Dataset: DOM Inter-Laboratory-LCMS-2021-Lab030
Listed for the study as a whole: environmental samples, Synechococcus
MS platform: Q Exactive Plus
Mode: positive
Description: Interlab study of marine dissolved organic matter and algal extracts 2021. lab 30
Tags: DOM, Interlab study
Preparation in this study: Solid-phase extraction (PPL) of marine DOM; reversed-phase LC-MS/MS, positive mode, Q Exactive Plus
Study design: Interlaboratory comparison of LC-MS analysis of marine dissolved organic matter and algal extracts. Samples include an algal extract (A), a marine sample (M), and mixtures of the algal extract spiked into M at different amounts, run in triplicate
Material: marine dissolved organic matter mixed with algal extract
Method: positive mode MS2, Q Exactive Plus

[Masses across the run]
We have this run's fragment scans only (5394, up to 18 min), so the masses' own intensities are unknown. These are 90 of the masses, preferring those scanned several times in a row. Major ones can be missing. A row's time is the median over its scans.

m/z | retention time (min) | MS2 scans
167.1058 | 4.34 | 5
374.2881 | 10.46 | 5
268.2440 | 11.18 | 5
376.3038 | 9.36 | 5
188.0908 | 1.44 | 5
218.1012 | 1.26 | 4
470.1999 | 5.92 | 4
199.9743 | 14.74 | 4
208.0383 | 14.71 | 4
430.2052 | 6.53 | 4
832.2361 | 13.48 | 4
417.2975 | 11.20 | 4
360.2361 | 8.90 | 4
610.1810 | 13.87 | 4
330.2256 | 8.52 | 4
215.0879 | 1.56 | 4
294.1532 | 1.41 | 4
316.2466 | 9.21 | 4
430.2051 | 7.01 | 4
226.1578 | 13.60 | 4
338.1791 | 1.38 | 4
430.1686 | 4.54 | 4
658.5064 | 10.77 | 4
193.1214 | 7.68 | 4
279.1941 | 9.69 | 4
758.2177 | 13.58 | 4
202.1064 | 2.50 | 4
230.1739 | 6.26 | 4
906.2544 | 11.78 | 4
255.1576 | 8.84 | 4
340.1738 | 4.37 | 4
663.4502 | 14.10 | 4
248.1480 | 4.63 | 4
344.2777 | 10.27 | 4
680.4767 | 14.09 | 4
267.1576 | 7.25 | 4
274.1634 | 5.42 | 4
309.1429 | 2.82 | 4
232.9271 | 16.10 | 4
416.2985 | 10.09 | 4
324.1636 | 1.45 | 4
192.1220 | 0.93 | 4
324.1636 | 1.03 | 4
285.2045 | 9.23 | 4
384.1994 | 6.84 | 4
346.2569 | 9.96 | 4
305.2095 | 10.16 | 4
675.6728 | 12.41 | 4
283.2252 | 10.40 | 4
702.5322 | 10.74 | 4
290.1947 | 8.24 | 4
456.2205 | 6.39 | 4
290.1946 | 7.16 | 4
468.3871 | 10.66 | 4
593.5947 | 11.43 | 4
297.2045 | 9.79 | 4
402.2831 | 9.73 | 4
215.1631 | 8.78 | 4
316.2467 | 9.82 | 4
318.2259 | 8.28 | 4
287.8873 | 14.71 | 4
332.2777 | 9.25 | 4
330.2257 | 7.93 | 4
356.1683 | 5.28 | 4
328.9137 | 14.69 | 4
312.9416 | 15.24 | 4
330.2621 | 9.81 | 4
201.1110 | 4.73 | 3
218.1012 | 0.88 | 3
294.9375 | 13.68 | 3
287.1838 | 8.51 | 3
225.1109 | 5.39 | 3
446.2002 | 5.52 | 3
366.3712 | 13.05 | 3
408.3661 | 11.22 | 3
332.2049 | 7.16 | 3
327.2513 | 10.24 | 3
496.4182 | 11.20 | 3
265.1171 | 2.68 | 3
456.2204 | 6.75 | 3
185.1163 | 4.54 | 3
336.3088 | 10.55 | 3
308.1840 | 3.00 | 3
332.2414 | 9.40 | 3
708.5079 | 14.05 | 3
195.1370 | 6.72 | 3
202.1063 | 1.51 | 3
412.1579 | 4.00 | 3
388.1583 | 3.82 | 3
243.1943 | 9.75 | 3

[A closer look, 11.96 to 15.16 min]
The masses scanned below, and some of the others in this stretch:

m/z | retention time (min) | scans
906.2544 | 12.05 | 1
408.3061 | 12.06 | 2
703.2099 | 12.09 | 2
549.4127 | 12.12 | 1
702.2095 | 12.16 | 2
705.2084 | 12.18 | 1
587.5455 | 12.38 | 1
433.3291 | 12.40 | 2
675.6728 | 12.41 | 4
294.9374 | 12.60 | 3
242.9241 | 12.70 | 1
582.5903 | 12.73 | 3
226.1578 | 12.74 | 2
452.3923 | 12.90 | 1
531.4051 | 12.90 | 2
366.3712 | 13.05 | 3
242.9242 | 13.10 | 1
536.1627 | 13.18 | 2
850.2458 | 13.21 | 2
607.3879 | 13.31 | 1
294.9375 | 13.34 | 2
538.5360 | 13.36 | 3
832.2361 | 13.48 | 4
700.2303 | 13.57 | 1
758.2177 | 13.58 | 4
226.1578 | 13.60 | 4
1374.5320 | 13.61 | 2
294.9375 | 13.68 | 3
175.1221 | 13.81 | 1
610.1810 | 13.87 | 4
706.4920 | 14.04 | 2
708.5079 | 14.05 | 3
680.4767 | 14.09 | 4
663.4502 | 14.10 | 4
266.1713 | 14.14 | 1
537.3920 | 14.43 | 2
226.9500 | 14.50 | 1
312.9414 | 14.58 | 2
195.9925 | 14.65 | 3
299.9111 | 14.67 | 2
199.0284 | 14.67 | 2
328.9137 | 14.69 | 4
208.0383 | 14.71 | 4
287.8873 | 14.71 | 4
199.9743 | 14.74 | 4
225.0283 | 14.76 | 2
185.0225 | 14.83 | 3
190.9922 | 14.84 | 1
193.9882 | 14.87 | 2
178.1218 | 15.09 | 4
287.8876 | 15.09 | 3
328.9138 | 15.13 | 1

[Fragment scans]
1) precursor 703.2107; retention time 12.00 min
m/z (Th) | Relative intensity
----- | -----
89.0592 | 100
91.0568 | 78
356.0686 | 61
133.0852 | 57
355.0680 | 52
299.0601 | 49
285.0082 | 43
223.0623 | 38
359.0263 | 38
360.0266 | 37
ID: Reads as siloxane background ion. A better scan would help confirm this.

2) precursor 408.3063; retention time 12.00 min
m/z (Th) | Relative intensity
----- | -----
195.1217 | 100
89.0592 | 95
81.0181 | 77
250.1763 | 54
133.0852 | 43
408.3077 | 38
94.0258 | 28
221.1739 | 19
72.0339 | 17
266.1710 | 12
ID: Ion formula probably C22H43NNaO4+.
Peaks: 94.0258 C3H5NNaO+ | 221.1739 C11H25O4+ | 250.1763 C13H25NNaO2+ | 266.1710 C13H25NNaO3+ | 408.3077 C22H43NNaO4+ (precursor)

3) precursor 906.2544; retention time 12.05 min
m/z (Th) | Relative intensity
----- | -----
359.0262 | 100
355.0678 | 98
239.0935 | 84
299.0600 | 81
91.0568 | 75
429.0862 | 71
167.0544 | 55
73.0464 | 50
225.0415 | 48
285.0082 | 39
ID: Reads as siloxane background ion.

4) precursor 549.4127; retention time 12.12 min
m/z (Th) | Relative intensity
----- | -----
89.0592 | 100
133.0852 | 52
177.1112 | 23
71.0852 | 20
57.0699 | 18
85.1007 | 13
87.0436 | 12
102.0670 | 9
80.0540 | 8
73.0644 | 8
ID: Low-mass fragments fit 133.0852 C6H13O3+, 89.0592 C4H9O2+, 87.0436 C4H7O2+, 85.1007 C6H13+, 73.0644 C4H9O+, 71.0852 C5H11+, 57.0699 C4H9+.

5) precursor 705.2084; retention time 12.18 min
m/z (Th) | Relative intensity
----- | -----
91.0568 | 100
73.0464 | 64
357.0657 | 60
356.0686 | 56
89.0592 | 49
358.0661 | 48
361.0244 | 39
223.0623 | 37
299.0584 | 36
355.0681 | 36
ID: Low-mass fragments fit 89.0592 C4H9O2+.

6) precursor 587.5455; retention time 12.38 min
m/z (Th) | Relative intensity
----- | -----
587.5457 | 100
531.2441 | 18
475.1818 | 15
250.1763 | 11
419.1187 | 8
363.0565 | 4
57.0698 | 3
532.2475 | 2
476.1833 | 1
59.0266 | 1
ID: Ion formula C36H72N2NaO2+; adduct and structure open. Another ion of the same compound would help confirm this.

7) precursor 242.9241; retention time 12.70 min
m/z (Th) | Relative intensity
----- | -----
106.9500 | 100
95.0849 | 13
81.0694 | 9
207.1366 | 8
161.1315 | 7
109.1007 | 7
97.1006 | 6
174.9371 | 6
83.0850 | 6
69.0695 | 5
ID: Probably not a sample metabolite as such: salt cluster ion, C3H3O6Na3K+.

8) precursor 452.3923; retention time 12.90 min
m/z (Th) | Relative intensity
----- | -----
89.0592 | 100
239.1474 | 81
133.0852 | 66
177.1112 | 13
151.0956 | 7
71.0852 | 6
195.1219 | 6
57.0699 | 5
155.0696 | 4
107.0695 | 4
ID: [M+NH4]+ of C24H50O6; probably CCCCCCCCCCCCCCOCCOCCOCCOCCOCCO or a near isomer. Class: Organooxygen compounds.
Peaks: 57.0699 C4H9+ | 71.0852 C5H11+ | 151.0956 C6H15O4+ | 195.1219 C8H19O5+ | 239.1474 C10H23O6+

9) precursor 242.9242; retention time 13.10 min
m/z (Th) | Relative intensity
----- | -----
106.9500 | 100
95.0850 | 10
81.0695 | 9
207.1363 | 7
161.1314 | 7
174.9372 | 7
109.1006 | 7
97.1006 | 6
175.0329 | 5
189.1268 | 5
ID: Probably not a sample metabolite as such: salt cluster ion, C3H3O6Na3K+.

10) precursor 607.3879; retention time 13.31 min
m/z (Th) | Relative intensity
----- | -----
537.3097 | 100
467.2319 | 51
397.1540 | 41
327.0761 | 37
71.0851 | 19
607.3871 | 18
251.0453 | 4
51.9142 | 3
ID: Likely formula C38H55O4P ([M+H]+, ion C38H56O4P+). Class: Organic phosphoric acids and derivatives.
Peaks: 71.0851 C5H11+ | 327.0761 C18H16O4P+ | 397.1540 C23H26O4P+ | 467.2319 C28H36O4P+ | 537.3097 C33H46O4P+ | 607.3871 C38H56O4P+ (precursor)
Candidates for C38H55O4P [M+H]+, with the chance of each: CCC(C)(C)c1ccc(OP(=O)(Oc2ccccc2)Oc2ccc(C(C)(C)CC)cc2C(C)(C)CC)c(C(C)(C)CC)c1 (in silico) 10% | CCC(C)(C)c1ccc(OP(=O)(Oc2ccc(C(C)(C)CC)cc2)Oc2ccc(C(C)(C)CC)cc2C(C)(C)CC)cc1 (in silico) 6% | none of these 84%

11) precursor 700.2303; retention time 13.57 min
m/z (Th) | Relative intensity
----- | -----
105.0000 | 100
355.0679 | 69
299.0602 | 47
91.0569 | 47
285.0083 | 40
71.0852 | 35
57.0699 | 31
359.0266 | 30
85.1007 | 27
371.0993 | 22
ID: Reads as siloxane background ion.

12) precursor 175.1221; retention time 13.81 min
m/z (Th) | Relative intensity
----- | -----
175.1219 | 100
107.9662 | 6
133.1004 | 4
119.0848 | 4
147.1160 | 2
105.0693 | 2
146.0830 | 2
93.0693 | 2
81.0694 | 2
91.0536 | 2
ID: Ion formula C11H15N2+; adduct and structure open.
Peaks: 81.0694 C6H9+ | 91.0536 C7H7+ | 93.0693 C7H9+ | 105.0693 C8H9+ | 119.0848 C9H11+ | 133.1004 C10H13+ | 146.0830 C9H10N2+• | 175.1219 C11H15N2+ (precursor)

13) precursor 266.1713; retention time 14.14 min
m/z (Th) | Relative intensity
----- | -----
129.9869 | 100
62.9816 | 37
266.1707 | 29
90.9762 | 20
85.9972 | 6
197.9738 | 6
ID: Ion formula C13H25NNaO3+; adduct and structure open. Another ion of the same compound would help confirm this. Some main peaks are unassigned, so the spectrum may be mixed.

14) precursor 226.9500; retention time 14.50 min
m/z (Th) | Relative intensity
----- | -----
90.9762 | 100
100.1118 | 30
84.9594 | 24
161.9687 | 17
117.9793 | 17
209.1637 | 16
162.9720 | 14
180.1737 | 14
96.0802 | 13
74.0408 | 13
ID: Unknown.

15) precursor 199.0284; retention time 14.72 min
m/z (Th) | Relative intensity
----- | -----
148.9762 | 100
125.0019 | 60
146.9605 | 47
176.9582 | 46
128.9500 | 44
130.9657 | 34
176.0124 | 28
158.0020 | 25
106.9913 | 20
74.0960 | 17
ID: Losses from the precursor: C5H8 to 130.9657.

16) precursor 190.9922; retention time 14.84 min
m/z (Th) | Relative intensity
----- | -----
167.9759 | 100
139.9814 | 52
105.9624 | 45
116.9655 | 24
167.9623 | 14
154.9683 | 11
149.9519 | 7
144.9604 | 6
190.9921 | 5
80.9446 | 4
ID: Reads as inorganic or metal-containing ion.

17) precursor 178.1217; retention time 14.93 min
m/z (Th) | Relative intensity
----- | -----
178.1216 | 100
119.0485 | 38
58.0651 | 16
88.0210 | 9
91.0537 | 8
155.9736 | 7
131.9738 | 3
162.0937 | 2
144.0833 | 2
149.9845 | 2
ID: Ion formula C11H16NO+; adduct and structure open. A better scan would help confirm this.
Peaks: 58.0651 C3H8N+ | 91.0537 C7H7+ | 119.0485 C8H7O+ | 178.1216 C11H16NO+ (precursor)
Candidates for C11H16NO [M]+, with the chance of each: trimethyl(phenacyl)azanium, C[N+](C)(C)CC(=O)c1ccccc1 20% | (3-formylphenyl)methyl-trimethylazanium, C[N+](C)(C)Cc1cccc(C=O)c1 16% | (2-formylphenyl)methyl-trimethylazanium, C[N+](C)(C)Cc1ccccc1C=O 15% | (4-formylphenyl)methyl-trimethylazanium, C[N+](C)(C)Cc1ccc(C=O)cc1 3% | none of these 46%

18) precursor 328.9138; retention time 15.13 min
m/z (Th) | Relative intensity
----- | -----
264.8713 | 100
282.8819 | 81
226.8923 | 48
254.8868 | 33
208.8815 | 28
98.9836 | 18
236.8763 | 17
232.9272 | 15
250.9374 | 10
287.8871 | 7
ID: Reads as inorganic or metal-containing ion.

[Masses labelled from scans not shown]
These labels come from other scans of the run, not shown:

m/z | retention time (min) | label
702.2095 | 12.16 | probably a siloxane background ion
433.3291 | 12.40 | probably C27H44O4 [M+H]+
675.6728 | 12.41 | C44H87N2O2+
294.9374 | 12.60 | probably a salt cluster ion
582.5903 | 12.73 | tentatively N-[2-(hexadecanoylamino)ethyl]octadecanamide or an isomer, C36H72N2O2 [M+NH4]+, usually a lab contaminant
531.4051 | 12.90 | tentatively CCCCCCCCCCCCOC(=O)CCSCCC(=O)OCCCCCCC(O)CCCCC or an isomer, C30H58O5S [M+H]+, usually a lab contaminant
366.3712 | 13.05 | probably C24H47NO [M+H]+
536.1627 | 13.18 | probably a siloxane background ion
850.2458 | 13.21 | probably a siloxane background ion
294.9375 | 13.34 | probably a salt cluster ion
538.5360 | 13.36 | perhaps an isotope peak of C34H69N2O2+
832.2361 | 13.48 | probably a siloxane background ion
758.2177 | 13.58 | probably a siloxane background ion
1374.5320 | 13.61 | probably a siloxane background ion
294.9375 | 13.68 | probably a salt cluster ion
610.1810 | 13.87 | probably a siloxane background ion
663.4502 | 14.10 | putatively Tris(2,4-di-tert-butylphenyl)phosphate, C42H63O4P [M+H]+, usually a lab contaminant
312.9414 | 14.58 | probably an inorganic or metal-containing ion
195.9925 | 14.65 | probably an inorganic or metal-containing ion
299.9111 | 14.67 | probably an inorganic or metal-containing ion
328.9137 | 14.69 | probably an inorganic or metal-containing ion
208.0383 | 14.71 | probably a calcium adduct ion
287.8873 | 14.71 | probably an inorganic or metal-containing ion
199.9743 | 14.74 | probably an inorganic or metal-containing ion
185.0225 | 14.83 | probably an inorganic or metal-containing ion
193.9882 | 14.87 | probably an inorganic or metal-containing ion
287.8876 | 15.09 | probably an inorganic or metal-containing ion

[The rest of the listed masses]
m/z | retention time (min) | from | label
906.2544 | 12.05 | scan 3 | probably a siloxane background ion
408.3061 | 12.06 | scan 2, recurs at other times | tentatively C22H43NNaO4+ (perhaps background, or a peak's tail)
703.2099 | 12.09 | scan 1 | probably a siloxane background ion
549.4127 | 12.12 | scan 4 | unlabelled
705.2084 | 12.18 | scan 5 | unlabelled
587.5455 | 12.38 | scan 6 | probably C36H72N2NaO2+
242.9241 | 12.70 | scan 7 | probably a salt cluster ion
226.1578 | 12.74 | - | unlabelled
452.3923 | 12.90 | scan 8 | likely CCCCCCCCCCCCCCOCCOCCOCCOCCOCCO or an isomer, C24H50O6 [M+NH4]+, usually a lab contaminant
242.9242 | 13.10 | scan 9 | probably a salt cluster ion
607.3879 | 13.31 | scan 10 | probably C38H55O4P [M+H]+
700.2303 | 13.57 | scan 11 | probably a siloxane background ion
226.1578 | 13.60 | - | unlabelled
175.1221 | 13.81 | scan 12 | C11H15N2+
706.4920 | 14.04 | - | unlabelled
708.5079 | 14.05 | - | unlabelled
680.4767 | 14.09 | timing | probably [M+NH4]+ of the molecule that gives 663.4502 (putatively Tris(2,4-di-tert-butylphenyl)phosphate), usually a lab contaminant
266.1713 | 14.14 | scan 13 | probably C13H25NNaO3+ (the spectrum may be mixed)
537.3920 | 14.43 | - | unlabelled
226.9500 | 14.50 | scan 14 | unlabelled
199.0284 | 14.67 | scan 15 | unlabelled
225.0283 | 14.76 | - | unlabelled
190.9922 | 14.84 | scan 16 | probably an inorganic or metal-containing ion
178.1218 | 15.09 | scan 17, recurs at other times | probably C11H16NO+ (perhaps background, or a peak's tail)
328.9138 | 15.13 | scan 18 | probably an inorganic or metal-containing ion

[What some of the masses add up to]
- At 14.10 min, 2 masses probably come from one molecule, putatively Tris(2,4-di-tert-butylphenyl)phosphate (C42H63O4P), usually a lab contaminant: 663.4502 [M+H]+ and 680.4767 [M+NH4]+.